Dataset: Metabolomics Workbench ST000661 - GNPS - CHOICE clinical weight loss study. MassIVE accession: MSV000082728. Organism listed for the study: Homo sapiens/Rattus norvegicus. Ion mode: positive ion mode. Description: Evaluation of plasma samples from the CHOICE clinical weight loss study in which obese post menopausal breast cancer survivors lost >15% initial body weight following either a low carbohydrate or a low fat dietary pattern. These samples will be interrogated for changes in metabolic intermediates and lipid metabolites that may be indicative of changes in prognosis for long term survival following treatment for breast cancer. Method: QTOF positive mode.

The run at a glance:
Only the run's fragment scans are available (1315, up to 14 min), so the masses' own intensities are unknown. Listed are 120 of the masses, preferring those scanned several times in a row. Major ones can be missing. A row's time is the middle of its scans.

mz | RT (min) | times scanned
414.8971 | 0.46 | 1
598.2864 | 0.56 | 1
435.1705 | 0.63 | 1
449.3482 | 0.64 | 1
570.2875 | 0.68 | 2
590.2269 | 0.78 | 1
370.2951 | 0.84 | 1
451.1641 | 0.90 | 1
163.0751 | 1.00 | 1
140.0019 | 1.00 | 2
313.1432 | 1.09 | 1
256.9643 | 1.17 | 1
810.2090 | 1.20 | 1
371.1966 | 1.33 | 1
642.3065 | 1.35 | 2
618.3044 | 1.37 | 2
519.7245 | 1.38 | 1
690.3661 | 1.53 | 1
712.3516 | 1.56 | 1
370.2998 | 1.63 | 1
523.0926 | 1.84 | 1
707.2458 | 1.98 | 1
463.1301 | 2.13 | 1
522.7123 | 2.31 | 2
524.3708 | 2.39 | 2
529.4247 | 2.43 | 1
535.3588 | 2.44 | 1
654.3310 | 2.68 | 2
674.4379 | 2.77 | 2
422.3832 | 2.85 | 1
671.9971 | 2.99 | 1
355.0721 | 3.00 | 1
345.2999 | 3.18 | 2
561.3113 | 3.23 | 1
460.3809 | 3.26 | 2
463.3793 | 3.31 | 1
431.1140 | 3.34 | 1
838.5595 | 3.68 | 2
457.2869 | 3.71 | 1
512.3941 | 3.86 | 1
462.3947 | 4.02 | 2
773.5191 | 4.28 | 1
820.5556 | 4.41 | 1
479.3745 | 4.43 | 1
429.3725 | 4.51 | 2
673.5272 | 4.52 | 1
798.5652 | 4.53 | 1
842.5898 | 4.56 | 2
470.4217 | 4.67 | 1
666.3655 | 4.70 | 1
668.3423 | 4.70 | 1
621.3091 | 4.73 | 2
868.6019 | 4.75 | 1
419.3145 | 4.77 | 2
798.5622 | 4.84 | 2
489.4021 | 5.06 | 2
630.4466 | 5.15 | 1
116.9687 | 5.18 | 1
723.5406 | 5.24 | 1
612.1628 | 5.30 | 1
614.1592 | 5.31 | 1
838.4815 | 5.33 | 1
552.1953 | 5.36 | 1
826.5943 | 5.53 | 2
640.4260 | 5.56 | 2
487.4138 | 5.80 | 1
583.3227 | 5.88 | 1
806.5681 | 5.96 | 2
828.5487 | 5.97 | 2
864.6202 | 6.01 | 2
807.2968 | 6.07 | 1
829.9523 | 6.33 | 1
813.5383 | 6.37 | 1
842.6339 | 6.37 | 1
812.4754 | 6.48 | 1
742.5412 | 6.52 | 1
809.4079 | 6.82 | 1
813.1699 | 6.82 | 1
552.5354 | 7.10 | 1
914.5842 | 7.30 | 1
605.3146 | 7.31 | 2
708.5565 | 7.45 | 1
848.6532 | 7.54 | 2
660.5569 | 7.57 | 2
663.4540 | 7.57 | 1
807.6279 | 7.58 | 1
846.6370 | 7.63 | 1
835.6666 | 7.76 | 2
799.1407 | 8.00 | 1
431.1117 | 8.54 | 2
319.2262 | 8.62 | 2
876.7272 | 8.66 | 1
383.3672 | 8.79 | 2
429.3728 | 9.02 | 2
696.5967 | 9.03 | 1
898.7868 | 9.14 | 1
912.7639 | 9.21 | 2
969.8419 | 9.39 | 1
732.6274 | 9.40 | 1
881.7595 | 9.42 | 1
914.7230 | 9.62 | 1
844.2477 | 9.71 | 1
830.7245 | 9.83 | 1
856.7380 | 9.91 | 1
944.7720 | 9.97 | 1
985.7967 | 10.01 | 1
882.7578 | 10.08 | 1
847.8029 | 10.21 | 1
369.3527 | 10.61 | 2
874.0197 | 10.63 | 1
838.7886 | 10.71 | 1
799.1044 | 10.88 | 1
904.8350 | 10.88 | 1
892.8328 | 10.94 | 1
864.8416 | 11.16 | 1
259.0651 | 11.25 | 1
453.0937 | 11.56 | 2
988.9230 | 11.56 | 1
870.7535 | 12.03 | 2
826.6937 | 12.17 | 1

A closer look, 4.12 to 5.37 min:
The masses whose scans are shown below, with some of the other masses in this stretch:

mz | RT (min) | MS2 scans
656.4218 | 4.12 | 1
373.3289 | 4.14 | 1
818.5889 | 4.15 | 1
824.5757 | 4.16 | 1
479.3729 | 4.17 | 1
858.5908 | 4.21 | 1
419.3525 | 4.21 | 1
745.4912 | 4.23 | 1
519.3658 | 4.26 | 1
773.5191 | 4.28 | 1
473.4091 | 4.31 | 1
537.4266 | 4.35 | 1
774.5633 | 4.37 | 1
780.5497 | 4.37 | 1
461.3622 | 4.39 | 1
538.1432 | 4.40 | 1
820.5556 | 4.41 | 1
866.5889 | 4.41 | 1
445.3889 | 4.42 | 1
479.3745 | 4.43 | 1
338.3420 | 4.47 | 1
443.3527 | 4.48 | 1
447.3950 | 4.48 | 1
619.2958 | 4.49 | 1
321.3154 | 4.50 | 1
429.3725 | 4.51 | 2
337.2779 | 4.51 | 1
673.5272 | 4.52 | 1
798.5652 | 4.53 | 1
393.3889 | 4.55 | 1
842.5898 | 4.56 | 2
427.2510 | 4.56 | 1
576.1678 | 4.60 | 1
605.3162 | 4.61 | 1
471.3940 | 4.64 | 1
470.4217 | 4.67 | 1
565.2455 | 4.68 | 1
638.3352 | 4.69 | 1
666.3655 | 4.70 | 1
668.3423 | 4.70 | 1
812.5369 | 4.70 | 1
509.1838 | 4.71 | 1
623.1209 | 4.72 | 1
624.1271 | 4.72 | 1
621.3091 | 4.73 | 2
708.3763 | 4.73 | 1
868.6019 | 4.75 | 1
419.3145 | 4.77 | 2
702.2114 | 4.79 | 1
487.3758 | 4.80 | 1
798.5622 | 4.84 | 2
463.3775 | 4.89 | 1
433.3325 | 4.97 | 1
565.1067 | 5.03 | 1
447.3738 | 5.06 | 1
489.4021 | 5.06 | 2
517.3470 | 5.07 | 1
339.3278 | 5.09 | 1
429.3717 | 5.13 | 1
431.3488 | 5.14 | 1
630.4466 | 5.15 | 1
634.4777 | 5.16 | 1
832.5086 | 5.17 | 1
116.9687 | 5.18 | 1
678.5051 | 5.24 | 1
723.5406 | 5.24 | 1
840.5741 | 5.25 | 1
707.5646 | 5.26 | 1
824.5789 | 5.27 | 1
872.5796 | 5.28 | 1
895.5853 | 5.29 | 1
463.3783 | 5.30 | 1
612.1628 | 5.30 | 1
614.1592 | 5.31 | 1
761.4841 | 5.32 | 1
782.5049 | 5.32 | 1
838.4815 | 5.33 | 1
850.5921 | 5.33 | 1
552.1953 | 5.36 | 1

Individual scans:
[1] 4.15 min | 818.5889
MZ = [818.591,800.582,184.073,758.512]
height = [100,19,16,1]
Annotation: Likely formula C44H84NO10P ([M+H]+, ion C44H85NO10P+). Confidence 0.80. Class: Glycerophospholipids.
Annotated peaks:
- 818.591 C44H85NO10P+ precursor
- 800.582 C44H83NO9P+ (loss of H2O)
- 184.073 C5H15NO4P+

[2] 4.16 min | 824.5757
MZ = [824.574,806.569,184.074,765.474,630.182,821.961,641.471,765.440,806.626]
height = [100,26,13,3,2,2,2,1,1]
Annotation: Ion formula probably C46H83NO9P+. Confidence 0.59.
Annotated peaks:
- 824.574 C46H83NO9P+ precursor
- 806.569 C46H81NO8P+ (loss of H2O)
- 641.471 C33H70O9P+
- 184.074 C5H15NO4P+

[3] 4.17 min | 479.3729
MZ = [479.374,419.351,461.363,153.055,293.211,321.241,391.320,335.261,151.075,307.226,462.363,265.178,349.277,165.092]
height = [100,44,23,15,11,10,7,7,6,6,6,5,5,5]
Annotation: Likely formula C29H50O5 ([M+H]+, ion C29H51O5+). Confidence 0.83.
Annotated peaks:
- 479.374 C29H51O5+ precursor
- 461.363 C29H49O4+ (loss of H2O)
- 419.351 C27H47O3+ (loss of C2H4O2)
- 391.320 C25H43O3+ (loss of C4H8O2)
- 321.241 C20H33O3+
- 307.226 C19H31O3+
- 293.211 C18H29O3+
- 265.178 C16H25O3+
- 165.092 C10H13O2+
- 153.055 C8H9O3+
- 151.075 C9H11O2+

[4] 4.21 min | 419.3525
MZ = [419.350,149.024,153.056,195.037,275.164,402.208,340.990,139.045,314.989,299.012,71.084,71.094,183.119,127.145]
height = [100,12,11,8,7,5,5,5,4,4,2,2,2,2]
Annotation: Ion formula probably C27H47O3+.

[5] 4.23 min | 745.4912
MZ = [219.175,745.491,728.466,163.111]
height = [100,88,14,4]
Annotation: [M+NH4]+ of C44H61N3O6; best candidate, uncertain: CC(C)(C)c1cc(Cn2c(=O)n(Cc3cc(C(C)(C)C)c(O)c(C(C)(C)C)c3)c(=O)n(Cc3cc(C(C)(C)C)c(O)c(C(C)(C)C)c3)c2=O)ccc1O. Confidence 0.67. Class: Benzene and substituted derivatives.
Annotated peaks:
- 745.491 C44H65N4O6+ precursor
- 728.466 C44H62N3O6+ (loss of NH3)
- 219.175 C15H23O+
- 163.111 C11H15O+
Chance of each structure for C44H61N3O6 [M+NH4]+:
- CC(C)(C)c1cc(Cn2c(=O)n(Cc3cc(C(C)(C)C)c(O)c(C(C)(C)C)c3)c(=O)n(Cc3cc(C(C)(C)C)c(O)c(C(C)(C)C)c3)c2=O)ccc1O (0.67)
- not listed (0.33)

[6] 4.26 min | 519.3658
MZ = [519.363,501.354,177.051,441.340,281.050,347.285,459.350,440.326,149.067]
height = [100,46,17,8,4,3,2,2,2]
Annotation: Ion formula probably C29H52NaO6+. Confidence 0.76.
Annotated peaks:
- 519.363 C29H52NaO6+ precursor
- 501.354 C29H50NaO5+ (loss of H2O)
- 459.350 C29H47O4+
Chance of each structure for C29H52O6 [M+Na]+:
- CCCCCCCCCCCCCCCCC(O)CC1CC(O)CC2(CC3OC(=O)CCC3O2)O1 (in silico) (0.17)
- not listed (0.83)

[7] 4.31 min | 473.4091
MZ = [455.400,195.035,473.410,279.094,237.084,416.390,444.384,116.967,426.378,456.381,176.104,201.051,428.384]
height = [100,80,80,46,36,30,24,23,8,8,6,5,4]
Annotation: Composition C30H53N2O2+; not identified further. A better scan would help confirm this.

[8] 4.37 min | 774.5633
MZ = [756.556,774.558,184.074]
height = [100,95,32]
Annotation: A weak lead: PC 34:2;O, C42H80NO9P, [M+H]+. Confidence 0.64.
Annotated peaks:
- 774.558 C42H81NO9P+ precursor
- 756.556 C42H79NO8P+ (loss of H2O)
- 184.074 C5H15NO4P+

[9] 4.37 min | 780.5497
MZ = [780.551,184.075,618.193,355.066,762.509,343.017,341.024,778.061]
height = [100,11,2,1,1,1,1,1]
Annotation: Ion formula probably C44H79NO8P+. Confidence 0.61.

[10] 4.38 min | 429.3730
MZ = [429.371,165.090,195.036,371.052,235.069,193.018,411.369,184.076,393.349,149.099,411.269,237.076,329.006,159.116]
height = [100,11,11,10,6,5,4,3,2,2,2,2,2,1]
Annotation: Composition C29H49O2+; not identified further. A better scan would help confirm this.

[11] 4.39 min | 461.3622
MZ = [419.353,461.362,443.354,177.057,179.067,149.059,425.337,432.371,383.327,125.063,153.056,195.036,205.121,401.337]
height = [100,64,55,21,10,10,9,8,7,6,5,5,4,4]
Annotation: Ion formula probably C29H49O4+. A better scan would help confirm this. Confidence 0.88.
Annotated peaks:
- 461.362 C29H49O4+ precursor
- 443.354 C29H47O3+ (loss of H2O)
- 419.353 C27H47O3+ (loss of C2H2O)
- 205.121 C13H17O2+
- 153.056 C8H9O3+
- 149.059 C9H9O2+

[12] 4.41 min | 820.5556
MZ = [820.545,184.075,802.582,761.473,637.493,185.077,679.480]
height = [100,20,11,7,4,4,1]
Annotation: Likely formula C46H78NO9P ([M+H]+, ion C46H79NO9P+). A better scan would help confirm this. Confidence 0.73.
Annotated peaks:
- 820.545 C46H79NO9P+ precursor
- 761.473 C43H70O9P+ (loss of C3H9N)

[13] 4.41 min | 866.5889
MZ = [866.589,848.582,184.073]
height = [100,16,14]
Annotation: Probably PC 40:6;O2, C48H84NO10P, as [M+H]+. Confidence 0.73.
Annotated peaks:
- 866.589 C48H85NO10P+ precursor
- 848.582 C48H83NO9P+ (loss of H2O)
- 184.073 C5H15NO4P+

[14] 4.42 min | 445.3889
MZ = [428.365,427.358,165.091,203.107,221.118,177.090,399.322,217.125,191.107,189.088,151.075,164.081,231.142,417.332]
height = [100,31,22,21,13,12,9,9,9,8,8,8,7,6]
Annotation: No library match. Formula candidates: C27H49N4O+, score 0.57. If right, neutral C27H48N4O, [M+H]+. Assuming C27H49N4O+: fragments: 428.365 C27H46N3O+, 164.081 C8H10N3O+.

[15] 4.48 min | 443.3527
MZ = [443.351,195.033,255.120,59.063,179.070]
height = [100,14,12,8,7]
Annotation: Ion formula probably C29H47O3+.

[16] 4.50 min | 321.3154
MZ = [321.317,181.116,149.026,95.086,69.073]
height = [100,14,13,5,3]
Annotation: Ion formula probably C22H41O+. A better scan would help confirm this.

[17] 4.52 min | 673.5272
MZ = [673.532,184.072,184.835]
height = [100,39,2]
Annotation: Likely formula C37H73N2O6P ([M+H]+, ion C37H74N2O6P+). Confidence 0.91.
Annotated peaks:
- 673.532 C37H74N2O6P+ precursor
- 184.072 C5H15NO4P+

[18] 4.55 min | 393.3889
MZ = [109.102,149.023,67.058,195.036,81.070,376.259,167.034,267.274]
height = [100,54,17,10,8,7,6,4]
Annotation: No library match. No confident formula. Fragments with one fitting formula: 109.102 C8H13+, 81.070 C6H9+.

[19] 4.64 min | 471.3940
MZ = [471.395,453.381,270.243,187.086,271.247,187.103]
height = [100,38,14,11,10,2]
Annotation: Ion formula probably C30H51N2O2+. Confidence 0.53.
Annotated peaks:
- 471.395 C30H51N2O2+ precursor
- 453.381 C30H49N2O+ (loss of H2O)
- 270.243 C16H32NO2+
- 187.086 C11H11N2O+

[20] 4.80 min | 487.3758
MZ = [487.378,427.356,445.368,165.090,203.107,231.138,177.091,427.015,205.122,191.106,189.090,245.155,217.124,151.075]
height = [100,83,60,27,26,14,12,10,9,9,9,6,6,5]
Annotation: Composition C31H51O4+; not identified further. Confidence 1.00. Class: Prenol lipids.
Annotated peaks:
- 487.378 C31H51O4+ precursor
- 445.368 C29H49O3+ (loss of C2H2O)
- 427.356 C29H47O2+ (loss of C2H4O2)
- 245.155 C16H21O2+
- 231.138 C15H19O2+
- 205.122 C13H17O2+
- 203.107 C13H15O2+
- 191.106 C12H15O2+
- 189.090 C12H13O2+
- 177.091 C11H13O2+
- 165.090 C10H13O2+
- 151.075 C9H11O2+

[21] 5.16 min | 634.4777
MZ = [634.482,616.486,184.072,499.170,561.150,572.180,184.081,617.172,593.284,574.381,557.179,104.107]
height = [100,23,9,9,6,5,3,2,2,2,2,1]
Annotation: Composition C34H69NO7P+; not identified further. A better scan would help confirm this.

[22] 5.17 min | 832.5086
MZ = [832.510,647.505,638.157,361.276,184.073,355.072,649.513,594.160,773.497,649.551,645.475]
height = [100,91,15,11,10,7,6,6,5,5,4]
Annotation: PS 40:8, C46H74NO10P, [M+H]+; phosphatidylserine by its class-specific fragments.
Annotated peaks:
- 832.510 C46H75NO10P+ precursor
- 361.276 C23H37O3+
- 355.072 C19H16O5P+

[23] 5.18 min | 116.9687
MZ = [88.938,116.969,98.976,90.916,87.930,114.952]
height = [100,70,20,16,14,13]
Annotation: Reads as inorganic or metal-containing ion. Confidence 0.80.

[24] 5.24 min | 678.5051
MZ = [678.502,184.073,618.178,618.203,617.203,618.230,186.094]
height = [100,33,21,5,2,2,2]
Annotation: [M+H]+ of PC 28:0, C36H72NO8P (rule-based lipid annotation). Only the total of carbons and double bonds is known.
Annotated peaks:
- 678.502 C36H73NO8P+ precursor
- 184.073 C5H15NO4P+

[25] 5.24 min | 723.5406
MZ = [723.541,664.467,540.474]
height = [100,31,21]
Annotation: A weak lead: SM 34:2;O2, C39H77N2O6P, [M+Na]+. Confidence 0.55.
Annotated peaks:
- 723.541 C39H77N2NaO6P+ precursor
- 664.467 C36H68NNaO6P+ (loss of C3H9N)

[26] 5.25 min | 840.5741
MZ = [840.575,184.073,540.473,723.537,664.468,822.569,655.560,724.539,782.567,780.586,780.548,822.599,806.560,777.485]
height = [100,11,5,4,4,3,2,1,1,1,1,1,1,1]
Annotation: Probably PC 38:5;O2, C46H82NO10P, as [M+H]+. Confidence 0.73.
Annotated peaks:
- 840.575 C46H83NO10P+ precursor
- 822.569 C46H81NO9P+ (loss of H2O)
- 782.567 C44H81NO8P+ (loss of C2H2O2)
- 780.548 C44H79NO8P+ (loss of C2H4O2)
- 664.468 C38H67NO6P+
- 184.073 C5H15NO4P+

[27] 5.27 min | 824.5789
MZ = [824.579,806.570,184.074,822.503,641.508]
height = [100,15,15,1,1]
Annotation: Likely formula C46H82NO9P ([M+H]+, ion C46H83NO9P+). Confidence 0.82.
Annotated peaks:
- 824.579 C46H83NO9P+ precursor
- 806.570 C46H81NO8P+ (loss of H2O)
- 184.074 C5H15NO4P+

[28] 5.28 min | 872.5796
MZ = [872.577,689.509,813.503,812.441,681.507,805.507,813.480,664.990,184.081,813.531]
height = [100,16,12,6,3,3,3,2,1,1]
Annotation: A weak lead: PC 40:6;O, C48H84NO9P, [M+Na]+. Confidence 0.59.
Annotated peaks:
- 872.577 C48H84NNaO9P+ precursor
- 813.503 C45H75NaO9P+ (loss of C3H9N)
- 184.081 C5H14NO6+

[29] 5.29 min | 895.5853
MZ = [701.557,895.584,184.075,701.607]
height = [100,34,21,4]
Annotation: Ion formula probably C48H84N2O11P+. A better scan would help confirm this.

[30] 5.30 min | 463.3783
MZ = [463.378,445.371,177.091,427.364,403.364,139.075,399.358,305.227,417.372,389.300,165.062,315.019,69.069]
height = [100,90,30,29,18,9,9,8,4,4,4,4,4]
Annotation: Composition C29H51O4+; not identified further. This ion alone may not settle the call.

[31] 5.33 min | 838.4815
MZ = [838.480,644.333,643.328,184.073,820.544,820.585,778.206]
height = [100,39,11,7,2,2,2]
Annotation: Ion formula probably C48H69KN3O7+. This ion alone may not settle the call. Confidence 0.55.

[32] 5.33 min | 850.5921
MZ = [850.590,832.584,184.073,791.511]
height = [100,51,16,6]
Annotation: Appears at about the same time as scan 28, and the two masses fit one molecule, C48H84NO9P, as [M+Na]+ there and [M+H]+ here. Probably PC 40:6;O, C48H84NO9P, as [M+H]+. Confidence 0.85.
Annotated peaks:
- 850.590 C48H85NO9P+ precursor
- 832.584 C48H83NO8P+ (loss of H2O)
- 184.073 C5H15NO4P+

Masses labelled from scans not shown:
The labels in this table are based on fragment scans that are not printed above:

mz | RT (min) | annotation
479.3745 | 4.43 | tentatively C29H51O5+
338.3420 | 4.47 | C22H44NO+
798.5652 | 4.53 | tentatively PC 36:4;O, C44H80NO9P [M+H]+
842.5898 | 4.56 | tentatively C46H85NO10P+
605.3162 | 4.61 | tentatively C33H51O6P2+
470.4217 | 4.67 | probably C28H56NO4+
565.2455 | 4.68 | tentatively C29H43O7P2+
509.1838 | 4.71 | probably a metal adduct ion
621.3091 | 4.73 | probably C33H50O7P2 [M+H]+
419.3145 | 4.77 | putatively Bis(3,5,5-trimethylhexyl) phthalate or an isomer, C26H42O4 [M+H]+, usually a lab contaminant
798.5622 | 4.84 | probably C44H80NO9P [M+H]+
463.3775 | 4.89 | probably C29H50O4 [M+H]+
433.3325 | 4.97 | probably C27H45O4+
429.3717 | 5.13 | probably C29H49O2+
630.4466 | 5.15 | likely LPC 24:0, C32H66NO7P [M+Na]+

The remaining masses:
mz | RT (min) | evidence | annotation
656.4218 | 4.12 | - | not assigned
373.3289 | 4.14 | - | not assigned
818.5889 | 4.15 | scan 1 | probably C44H84NO10P [M+H]+
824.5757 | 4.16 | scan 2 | tentatively C46H83NO9P+
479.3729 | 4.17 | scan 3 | probably C29H50O5 [M+H]+
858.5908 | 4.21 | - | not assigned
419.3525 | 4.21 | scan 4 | tentatively C27H47O3+
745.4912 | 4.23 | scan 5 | tentatively CC(C)(C)c1cc(Cn2c(=O)n(Cc3cc(C(C)(C)C)c(O)c(C(C)(C)C)c3)c(=O)n(Cc3cc(C(C)(C)C)c(O)c(C(C)(C)C)c3)c2=O)ccc1O, C44H61N3O6 [M+NH4]+, usually a lab contaminant
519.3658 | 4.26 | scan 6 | tentatively C29H52NaO6+
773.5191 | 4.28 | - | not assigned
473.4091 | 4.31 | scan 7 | probably C30H53N2O2+
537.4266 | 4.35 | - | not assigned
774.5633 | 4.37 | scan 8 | tentatively PC 34:2;O, C42H80NO9P [M+H]+
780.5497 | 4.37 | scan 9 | tentatively C44H79NO8P+
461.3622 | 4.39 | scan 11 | tentatively C29H49O4+
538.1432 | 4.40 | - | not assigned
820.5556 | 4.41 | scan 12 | probably C46H78NO9P [M+H]+
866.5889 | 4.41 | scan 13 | likely PC 40:6;O2, C48H84NO10P [M+H]+
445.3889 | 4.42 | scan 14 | not assigned
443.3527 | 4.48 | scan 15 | tentatively C29H47O3+
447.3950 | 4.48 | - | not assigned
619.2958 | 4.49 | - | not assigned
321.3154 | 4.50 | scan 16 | tentatively C22H41O+
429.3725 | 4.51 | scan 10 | probably C29H49O2+
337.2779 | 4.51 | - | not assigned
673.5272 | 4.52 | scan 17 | probably C37H73N2O6P [M+H]+
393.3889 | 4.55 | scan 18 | not assigned
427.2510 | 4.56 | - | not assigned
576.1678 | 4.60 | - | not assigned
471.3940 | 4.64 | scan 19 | tentatively C30H51N2O2+
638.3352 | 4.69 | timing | probably [M+NH4]+ of the molecule that gives 621.3091 (C33H50O7P2)
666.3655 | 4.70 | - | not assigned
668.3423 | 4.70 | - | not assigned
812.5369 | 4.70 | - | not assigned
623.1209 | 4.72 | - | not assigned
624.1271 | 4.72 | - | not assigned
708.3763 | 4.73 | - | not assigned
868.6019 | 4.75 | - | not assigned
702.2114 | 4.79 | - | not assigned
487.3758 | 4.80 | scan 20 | C31H51O4+
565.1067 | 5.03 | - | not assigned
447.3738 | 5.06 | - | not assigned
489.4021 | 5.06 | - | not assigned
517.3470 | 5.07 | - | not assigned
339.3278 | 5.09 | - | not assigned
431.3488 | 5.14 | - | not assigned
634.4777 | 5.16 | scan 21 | probably C34H69NO7P+
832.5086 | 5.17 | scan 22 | PS 40:8, C46H74NO10P [M+H]+
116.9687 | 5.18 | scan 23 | probably an inorganic or metal-containing ion
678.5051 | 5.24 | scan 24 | PC 28:0, C36H72NO8P [M+H]+
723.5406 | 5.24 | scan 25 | tentatively SM 34:2;O2, C39H77N2O6P [M+Na]+
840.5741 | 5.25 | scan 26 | likely PC 38:5;O2, C46H82NO10P [M+H]+
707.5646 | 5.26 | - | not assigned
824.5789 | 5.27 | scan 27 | probably C46H82NO9P [M+H]+
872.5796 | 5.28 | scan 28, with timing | probably [M+Na]+ of the molecule that gives 850.5921 (likely PC 40:6;O)
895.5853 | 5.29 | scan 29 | tentatively C48H84N2O11P+
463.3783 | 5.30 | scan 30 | probably C29H51O4+
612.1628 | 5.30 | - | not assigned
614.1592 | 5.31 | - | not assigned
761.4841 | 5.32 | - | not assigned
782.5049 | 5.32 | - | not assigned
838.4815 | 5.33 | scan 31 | tentatively C48H69KN3O7+
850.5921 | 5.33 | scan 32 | likely PC 40:6;O, C48H84NO9P [M+H]+
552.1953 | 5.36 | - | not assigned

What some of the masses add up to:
- At 4.73 min, 2 masses probably come from one molecule, C33H50O7P2: 621.3091 [M+H]+ and 638.3352 [M+NH4]+.
- At 5.33 min, 2 masses probably come from one molecule, likely PC 40:6;O (C48H84NO9P): 850.5921 [M+H]+ and 872.5796 [M+Na]+.